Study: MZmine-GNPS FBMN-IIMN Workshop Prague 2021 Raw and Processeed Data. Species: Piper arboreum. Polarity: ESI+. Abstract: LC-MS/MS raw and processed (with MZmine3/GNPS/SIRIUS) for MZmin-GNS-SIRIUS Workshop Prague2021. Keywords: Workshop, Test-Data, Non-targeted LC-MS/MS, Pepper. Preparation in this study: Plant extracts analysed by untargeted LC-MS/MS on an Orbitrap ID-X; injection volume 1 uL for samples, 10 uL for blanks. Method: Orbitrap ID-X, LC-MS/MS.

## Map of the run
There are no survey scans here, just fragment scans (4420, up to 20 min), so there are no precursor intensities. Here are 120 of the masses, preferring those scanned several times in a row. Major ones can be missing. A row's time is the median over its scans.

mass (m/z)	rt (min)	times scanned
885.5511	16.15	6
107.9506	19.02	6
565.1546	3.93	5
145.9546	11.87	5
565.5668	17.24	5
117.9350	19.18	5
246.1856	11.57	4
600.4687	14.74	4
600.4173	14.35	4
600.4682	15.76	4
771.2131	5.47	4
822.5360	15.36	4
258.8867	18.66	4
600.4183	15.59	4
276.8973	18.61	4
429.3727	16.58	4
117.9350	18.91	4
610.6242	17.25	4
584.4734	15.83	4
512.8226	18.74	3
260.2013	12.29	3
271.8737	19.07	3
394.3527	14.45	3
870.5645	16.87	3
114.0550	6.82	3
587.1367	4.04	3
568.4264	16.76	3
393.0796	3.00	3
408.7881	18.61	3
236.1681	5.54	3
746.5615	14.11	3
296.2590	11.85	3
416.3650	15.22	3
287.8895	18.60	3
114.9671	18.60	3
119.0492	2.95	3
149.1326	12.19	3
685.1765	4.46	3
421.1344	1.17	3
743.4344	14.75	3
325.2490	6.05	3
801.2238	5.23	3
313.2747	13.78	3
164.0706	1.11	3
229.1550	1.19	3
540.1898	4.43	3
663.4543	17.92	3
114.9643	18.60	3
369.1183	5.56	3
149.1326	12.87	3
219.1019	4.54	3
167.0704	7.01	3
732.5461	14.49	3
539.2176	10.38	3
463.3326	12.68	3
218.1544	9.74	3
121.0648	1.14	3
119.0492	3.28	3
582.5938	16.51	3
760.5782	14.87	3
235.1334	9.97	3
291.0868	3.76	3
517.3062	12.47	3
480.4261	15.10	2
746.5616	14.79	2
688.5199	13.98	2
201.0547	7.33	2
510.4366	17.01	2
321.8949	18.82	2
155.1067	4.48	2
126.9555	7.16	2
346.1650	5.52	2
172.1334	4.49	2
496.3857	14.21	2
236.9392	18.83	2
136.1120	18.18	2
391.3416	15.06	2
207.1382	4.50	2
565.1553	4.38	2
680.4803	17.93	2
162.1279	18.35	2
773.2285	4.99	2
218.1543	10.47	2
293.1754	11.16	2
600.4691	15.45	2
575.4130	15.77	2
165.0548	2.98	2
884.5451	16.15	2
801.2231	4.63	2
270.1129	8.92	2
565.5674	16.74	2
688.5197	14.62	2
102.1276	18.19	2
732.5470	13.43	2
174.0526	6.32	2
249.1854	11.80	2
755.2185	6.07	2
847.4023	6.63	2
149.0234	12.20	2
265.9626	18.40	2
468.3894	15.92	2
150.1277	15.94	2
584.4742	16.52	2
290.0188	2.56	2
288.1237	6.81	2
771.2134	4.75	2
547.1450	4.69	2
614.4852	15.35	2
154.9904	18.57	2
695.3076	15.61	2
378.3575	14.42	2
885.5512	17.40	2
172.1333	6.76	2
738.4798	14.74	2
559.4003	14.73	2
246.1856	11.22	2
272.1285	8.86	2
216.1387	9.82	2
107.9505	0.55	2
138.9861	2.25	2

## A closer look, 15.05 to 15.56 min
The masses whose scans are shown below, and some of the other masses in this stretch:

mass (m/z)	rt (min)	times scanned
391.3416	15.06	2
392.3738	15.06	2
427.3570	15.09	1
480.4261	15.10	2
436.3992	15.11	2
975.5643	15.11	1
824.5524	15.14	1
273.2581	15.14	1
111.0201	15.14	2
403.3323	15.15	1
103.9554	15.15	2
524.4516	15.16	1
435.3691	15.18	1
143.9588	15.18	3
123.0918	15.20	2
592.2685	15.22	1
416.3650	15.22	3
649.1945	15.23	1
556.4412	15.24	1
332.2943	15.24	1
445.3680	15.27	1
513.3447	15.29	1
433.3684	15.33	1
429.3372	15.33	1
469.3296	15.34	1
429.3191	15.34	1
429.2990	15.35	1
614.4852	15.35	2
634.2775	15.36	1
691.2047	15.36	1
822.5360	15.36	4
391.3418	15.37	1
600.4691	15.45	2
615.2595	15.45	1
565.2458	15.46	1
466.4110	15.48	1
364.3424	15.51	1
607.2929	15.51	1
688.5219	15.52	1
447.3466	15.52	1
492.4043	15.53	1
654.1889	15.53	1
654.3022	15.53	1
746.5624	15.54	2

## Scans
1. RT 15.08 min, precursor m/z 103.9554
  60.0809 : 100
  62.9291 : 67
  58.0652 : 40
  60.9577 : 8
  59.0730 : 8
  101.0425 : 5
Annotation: Formula: undetermined. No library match.

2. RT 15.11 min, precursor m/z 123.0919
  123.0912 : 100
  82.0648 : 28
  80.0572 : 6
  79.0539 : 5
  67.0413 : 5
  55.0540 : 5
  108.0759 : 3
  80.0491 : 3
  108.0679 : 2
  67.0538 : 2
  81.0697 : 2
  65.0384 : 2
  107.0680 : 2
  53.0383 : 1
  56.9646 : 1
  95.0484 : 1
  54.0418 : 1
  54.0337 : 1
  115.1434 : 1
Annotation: Tentative formulas, best first: C7H11N2+, score 0.85. Top candidate: [M+H]+ of C7H10N2. Under C7H11N2+: fragment formulas: 82.0648 C5H8N+, 81.0697 C6H9+, 80.0491 C5H6N+, 79.0539 C6H7+, 67.0538 C5H7+, 65.0384 C5H5+, 55.0540 C4H7+, 53.0383 C4H5+. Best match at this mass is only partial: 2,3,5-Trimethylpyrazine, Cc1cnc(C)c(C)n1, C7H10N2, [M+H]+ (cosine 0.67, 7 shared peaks).

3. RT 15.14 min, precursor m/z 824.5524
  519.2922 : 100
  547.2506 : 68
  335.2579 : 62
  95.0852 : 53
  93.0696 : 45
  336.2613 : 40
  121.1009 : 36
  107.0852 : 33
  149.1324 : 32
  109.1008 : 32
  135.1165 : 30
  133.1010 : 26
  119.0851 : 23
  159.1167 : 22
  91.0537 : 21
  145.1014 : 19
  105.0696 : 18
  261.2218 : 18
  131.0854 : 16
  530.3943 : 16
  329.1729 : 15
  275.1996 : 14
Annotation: By mass alone: 159.1167 C12H15+, 149.1324 C11H17+, 145.1014 C11H13+, 135.1165 C10H15+, 133.1010 C10H13+, 131.0854 C10H11+, 121.1009 C9H13+, 119.0851 C9H11+, 109.1008 C8H13+, 107.0852 C8H11+, 105.0696 C8H9+, 95.0852 C7H11+, 93.0696 C7H9+, 91.0537 C7H7+. Formula: undetermined. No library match.

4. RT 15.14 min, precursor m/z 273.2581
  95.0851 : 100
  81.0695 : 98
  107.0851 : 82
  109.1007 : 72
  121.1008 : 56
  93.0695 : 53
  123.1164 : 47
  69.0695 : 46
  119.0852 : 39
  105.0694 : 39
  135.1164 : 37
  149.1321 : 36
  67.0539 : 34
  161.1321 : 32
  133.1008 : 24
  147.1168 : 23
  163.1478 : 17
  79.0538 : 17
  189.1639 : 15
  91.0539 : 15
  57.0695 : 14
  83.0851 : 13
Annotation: Composition C20H33+; not identified further. Estimated probability 1.00.
Peaks: 189.1639 C14H21+; 163.1478 C12H19+; 161.1321 C12H17+; 149.1321 C11H17+; 147.1168 C11H15+; 135.1164 C10H15+; 133.1008 C10H13+; 123.1164 C9H15+; 121.1008 C9H13+; 119.0852 C9H11+; 109.1007 C8H13+; 107.0851 C8H11+; 105.0694 C8H9+; 95.0851 C7H11+; 93.0695 C7H9+; 91.0539 C7H7+; 83.0851 C6H11+; 81.0695 C6H9+; 79.0538 C6H7+; 69.0695 C5H9+; 67.0539 C5H7+; 57.0695 C4H9+

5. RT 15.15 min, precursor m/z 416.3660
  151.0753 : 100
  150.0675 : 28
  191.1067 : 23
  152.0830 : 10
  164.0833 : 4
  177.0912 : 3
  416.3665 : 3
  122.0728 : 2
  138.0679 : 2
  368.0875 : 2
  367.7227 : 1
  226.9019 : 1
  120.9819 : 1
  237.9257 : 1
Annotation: By mass alone: 151.0753 C9H11O2+. Tentative formulas, best first: C24H51NO2P+, score 0.13. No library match.

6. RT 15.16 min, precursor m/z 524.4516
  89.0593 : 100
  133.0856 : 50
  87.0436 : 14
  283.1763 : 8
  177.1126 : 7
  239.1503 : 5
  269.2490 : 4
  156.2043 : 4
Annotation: Ion C28H62NO7+, likely [M+NH4]+ of C28H58O7; structure open. Estimated probability 0.91.
Peaks: 87.0436 C4H7O2+
Possible structures for C28H58O7 [M+NH4]+ (probability): CCCCCCCCCCCCCCCCOCCOCCOCCOCCOCCOCCO (45%); CCCCCCCCCCCCCCC(C)OCCOCCOCCOCCOCCOCCO (in silico) (4%); not listed (51%)

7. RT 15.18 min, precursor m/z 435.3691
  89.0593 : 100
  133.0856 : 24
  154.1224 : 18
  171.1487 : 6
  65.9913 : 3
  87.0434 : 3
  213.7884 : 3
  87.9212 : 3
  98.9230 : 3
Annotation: Tentatively CCCCCCCCCCCCCCOCCOCCOCCOCCOCCO or a related isomer (C24H50O6, [M+H]+). Estimated probability 0.53. Class: Organooxygen compounds.

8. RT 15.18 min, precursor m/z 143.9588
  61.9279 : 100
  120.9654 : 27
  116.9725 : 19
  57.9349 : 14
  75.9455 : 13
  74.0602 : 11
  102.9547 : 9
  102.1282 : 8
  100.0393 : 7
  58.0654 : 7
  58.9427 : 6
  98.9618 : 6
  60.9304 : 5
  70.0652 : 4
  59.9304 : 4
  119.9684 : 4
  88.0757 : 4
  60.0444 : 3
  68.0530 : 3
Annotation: Reads as inorganic or metal-containing ion. Estimated probability 0.80.

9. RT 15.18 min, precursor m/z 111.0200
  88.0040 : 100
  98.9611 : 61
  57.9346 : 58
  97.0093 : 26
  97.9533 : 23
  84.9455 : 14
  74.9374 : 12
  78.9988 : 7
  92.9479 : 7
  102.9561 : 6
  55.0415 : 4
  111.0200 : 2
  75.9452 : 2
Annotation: Reads as inorganic or metal-containing ion. Estimated probability 0.80.

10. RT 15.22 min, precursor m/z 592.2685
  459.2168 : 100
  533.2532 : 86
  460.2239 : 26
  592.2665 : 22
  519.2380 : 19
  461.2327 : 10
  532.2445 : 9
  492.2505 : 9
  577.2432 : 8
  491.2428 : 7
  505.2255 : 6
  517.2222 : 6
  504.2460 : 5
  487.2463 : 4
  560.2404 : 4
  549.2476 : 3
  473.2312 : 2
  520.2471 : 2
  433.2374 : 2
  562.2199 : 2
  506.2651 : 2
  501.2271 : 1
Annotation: Losses from the precursor: C5H8O4 to 460.2239. Tentative formulas, best first: C37H38NO6+, score 0.08. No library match.

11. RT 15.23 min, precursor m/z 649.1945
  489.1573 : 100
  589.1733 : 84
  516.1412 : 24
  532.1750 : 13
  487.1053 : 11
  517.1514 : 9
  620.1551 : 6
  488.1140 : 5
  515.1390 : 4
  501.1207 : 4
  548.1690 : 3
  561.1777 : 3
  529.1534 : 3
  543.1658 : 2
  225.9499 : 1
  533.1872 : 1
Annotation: Tentative formulas, best first: C25H38NaO18+, score 0.58. Top candidate: [M+Na]+ of C25H38O18. Under C25H38NaO18+: fragment formulas: 515.1390 C22H27O14+, 501.1207 C19H26NaO14+, 487.1053 C18H24NaO14+. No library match.

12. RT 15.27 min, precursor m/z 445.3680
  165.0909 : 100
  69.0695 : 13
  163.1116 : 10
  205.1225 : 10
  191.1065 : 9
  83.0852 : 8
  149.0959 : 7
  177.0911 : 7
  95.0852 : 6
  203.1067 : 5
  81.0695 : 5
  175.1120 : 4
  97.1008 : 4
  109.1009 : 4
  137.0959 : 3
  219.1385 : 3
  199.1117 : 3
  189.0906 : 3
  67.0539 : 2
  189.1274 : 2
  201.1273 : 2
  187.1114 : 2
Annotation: Composition C29H49O3+; not identified further. Estimated probability 1.00. Class: Prenol lipids.
Peaks: 205.1225 C13H17O2+; 203.1067 C13H15O2+; 191.1065 C12H15O2+; 177.0911 C11H13O2+; 175.1120 C12H15O+; 165.0909 C10H13O2+; 163.1116 C11H15O+; 149.0959 C10H13O+; 109.1009 C8H13+; 97.1008 C7H13+; 95.0852 C7H11+; 83.0852 C6H11+; 81.0695 C6H9+; 69.0695 C5H9+

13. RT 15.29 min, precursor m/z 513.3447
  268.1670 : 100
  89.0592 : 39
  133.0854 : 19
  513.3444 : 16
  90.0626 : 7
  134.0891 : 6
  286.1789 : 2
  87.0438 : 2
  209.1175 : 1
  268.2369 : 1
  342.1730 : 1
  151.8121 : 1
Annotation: By mass alone: 133.0854 C6H13O3+, 89.0592 C4H9O2+. Formula: undetermined. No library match.

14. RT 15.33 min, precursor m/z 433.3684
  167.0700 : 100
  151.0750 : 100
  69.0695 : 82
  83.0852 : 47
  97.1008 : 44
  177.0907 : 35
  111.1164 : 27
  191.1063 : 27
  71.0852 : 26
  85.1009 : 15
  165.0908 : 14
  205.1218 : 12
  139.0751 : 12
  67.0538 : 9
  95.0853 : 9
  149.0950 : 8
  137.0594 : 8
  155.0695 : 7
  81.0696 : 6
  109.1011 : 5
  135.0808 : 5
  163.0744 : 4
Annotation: Composition C28H49O3+; not identified further. Estimated probability 1.00. Class: Prenol lipids.
Peaks: 205.1218 C13H17O2+; 191.1063 C12H15O2+; 177.0907 C11H13O2+; 167.0700 C9H11O3+; 165.0908 C10H13O2+; 163.0744 C10H11O2+; 155.0695 C8H11O3+; 151.0750 C9H11O2+; 149.0950 C10H13O+; 139.0751 C8H11O2+; 137.0594 C8H9O2+; 135.0808 C9H11O+; 111.1164 C8H15+; 109.1011 C8H13+; 97.1008 C7H13+; 95.0853 C7H11+; 85.1009 C6H13+; 83.0852 C6H11+; 81.0696 C6H9+; 71.0852 C5H11+; 69.0695 C5H9+; 67.0538 C5H7+

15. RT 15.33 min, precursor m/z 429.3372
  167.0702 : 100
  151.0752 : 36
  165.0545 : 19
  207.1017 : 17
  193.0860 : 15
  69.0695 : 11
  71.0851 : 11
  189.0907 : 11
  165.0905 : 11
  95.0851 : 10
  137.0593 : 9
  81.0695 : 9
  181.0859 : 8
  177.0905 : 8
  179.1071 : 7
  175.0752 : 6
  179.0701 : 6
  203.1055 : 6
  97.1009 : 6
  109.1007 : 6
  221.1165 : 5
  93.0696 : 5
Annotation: Tentative composition C28H45O3+. Estimated probability 0.89. Class: Prenol lipids.
Peaks: 221.1165 C13H17O3+; 207.1017 C12H15O3+; 203.1055 C13H15O2+; 193.0860 C11H13O3+; 189.0907 C12H13O2+; 181.0859 C10H13O3+; 179.1071 C11H15O2+; 179.0701 C10H11O3+; 177.0905 C11H13O2+; 175.0752 C11H11O2+; 167.0702 C9H11O3+; 165.0905 C10H13O2+; 165.0545 C9H9O3+; 151.0752 C9H11O2+; 137.0593 C8H9O2+; 109.1007 C8H13+; 97.1009 C7H13+; 95.0851 C7H11+; 93.0696 C7H9+; 81.0695 C6H9+; 71.0851 C5H11+; 69.0695 C5H9+

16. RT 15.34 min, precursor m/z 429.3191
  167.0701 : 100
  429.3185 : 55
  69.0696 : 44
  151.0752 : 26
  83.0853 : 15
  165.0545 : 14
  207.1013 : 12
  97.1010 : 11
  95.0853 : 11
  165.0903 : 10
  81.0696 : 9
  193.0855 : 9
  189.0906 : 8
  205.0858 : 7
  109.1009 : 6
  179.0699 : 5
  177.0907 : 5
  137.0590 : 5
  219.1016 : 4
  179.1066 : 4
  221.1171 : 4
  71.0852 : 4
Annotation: By mass alone: 167.0701 C9H11O3+, 151.0752 C9H11O2+, 109.1009 C8H13+, 97.1010 C7H13+, 95.0853 C7H11+, 83.0853 C6H11+, 81.0696 C6H9+, 69.0696 C5H9+. Formula: undetermined. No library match.

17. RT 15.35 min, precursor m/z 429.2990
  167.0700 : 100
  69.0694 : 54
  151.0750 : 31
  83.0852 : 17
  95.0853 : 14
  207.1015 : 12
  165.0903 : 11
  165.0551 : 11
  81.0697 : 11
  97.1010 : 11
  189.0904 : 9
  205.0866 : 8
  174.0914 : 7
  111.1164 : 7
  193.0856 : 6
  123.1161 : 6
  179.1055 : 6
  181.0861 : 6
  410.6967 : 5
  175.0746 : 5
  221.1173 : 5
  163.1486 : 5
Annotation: By mass alone: 123.1161 C9H15+, 111.1164 C8H15+, 97.1010 C7H13+, 95.0853 C7H11+, 83.0852 C6H11+, 81.0697 C6H9+, 69.0694 C5H9+. Formula: undetermined. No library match.

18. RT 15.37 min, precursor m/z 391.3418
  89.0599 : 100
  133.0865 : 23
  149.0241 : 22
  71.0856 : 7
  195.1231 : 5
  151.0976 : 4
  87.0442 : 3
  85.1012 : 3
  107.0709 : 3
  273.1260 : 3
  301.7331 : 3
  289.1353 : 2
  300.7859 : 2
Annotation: Composition C22H47O5+; not identified further. This ion alone may not settle the call. Estimated probability 0.92.
Peaks: 195.1231 C8H19O5+; 71.0856 C5H11+

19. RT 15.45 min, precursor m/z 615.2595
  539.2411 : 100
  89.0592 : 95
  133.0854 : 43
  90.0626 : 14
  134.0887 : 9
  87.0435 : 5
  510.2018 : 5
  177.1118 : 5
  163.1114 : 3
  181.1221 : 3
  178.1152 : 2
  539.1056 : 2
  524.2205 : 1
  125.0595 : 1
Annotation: Tentative formulas, best first: C36H39O9+, score 0.70. Top candidate: [M+H]+ of C36H38O9. Under C36H39O9+: fragments: 539.2411 C34H35O6+, 87.0435 C4H7O2+. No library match.

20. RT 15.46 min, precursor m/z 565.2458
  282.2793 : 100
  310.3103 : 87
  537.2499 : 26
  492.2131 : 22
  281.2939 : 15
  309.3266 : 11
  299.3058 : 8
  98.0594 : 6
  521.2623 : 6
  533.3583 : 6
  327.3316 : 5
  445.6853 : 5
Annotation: Losses from the precursor: CO to 537.2499. Tentative formulas, best first: C20H41N2O16+, score 0.21. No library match.

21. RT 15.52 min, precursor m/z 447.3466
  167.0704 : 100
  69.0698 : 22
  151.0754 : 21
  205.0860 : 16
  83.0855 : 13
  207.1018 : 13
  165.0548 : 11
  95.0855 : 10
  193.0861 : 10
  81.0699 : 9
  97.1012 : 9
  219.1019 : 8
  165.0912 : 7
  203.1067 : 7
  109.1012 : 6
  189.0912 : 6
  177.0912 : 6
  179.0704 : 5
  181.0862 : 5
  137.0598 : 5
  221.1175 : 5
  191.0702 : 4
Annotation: Composition C28H47O4+; not identified further. Estimated probability 0.91.
Peaks: 221.1175 C13H17O3+; 219.1019 C13H15O3+; 207.1018 C12H15O3+; 205.0860 C12H13O3+; 203.1067 C13H15O2+; 193.0861 C11H13O3+; 191.0702 C11H11O3+; 189.0912 C12H13O2+; 181.0862 C10H13O3+; 179.0704 C10H11O3+; 177.0912 C11H13O2+; 167.0704 C9H11O3+; 165.0912 C10H13O2+; 165.0548 C9H9O3+; 151.0754 C9H11O2+; 137.0598 C8H9O2+; 109.1012 C8H13+; 97.1012 C7H13+; 95.0855 C7H11+; 83.0855 C6H11+; 81.0699 C6H9+; 69.0698 C5H9+

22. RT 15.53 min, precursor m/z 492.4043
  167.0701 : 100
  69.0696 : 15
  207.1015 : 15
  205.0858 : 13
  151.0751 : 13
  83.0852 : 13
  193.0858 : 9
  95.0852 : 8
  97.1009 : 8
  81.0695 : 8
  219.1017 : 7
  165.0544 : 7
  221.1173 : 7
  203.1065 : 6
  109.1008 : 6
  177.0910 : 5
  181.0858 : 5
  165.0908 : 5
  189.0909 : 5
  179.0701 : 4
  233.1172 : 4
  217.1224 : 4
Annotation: Composition C30H54NO4+; not identified further. Estimated probability 0.93.
Peaks: 233.1172 C14H17O3+; 221.1173 C13H17O3+; 219.1017 C13H15O3+; 217.1224 C14H17O2+; 207.1015 C12H15O3+; 205.0858 C12H13O3+; 203.1065 C13H15O2+; 193.0858 C11H13O3+; 189.0909 C12H13O2+; 181.0858 C10H13O3+; 179.0701 C10H11O3+; 177.0910 C11H13O2+; 167.0701 C9H11O3+; 165.0908 C10H13O2+; 165.0544 C9H9O3+; 151.0751 C9H11O2+; 109.1008 C8H13+; 97.1009 C7H13+; 95.0852 C7H11+; 83.0852 C6H11+; 81.0695 C6H9+; 69.0696 C5H9+

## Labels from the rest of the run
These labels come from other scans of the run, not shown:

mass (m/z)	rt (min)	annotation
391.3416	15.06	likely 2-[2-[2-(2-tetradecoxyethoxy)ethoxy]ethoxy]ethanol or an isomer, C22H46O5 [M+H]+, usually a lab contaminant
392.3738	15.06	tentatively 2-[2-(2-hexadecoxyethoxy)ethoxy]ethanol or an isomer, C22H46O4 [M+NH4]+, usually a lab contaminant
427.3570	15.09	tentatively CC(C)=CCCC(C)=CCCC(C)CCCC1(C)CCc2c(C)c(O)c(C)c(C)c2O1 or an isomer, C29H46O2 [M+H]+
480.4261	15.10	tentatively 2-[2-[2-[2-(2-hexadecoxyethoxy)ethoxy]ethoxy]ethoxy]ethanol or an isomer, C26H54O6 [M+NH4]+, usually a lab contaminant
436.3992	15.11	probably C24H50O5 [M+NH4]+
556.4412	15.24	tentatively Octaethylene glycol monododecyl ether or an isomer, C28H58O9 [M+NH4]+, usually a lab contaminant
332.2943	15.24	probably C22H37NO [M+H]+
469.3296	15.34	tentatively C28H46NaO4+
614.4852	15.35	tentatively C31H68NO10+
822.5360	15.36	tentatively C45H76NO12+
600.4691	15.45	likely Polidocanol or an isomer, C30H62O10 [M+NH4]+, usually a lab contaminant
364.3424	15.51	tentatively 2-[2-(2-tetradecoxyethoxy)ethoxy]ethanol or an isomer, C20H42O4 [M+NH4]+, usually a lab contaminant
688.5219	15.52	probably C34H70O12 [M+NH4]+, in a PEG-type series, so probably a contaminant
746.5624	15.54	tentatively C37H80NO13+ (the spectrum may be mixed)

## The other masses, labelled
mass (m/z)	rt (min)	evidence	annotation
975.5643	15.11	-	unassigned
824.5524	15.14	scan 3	unassigned
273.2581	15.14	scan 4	C20H33+
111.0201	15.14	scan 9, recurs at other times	probably an inorganic or metal-containing ion (perhaps background, or a peak's tail)
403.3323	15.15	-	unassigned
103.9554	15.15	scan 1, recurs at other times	unassigned (perhaps background, or a peak's tail)
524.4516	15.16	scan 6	probably C28H58O7 [M+NH4]+
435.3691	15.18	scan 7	tentatively CCCCCCCCCCCCCCOCCOCCOCCOCCOCCO or an isomer, C24H50O6 [M+H]+, usually a lab contaminant
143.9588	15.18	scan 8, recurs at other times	probably an inorganic or metal-containing ion (perhaps background, or a peak's tail)
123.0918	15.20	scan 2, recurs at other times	unassigned (perhaps background, or a peak's tail)
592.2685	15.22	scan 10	unassigned
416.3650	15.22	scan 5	unassigned
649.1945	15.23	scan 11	unassigned
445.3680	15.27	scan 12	C29H49O3+
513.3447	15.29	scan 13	unassigned
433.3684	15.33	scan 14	C28H49O3+
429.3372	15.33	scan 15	tentatively C28H45O3+
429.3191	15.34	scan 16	unassigned
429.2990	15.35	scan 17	unassigned
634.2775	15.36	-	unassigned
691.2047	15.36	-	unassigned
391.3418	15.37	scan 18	probably C22H47O5+
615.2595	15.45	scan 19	unassigned
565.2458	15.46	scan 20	unassigned
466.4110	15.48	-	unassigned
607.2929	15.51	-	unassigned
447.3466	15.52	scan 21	C28H47O4+
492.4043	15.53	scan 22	C30H54NO4+
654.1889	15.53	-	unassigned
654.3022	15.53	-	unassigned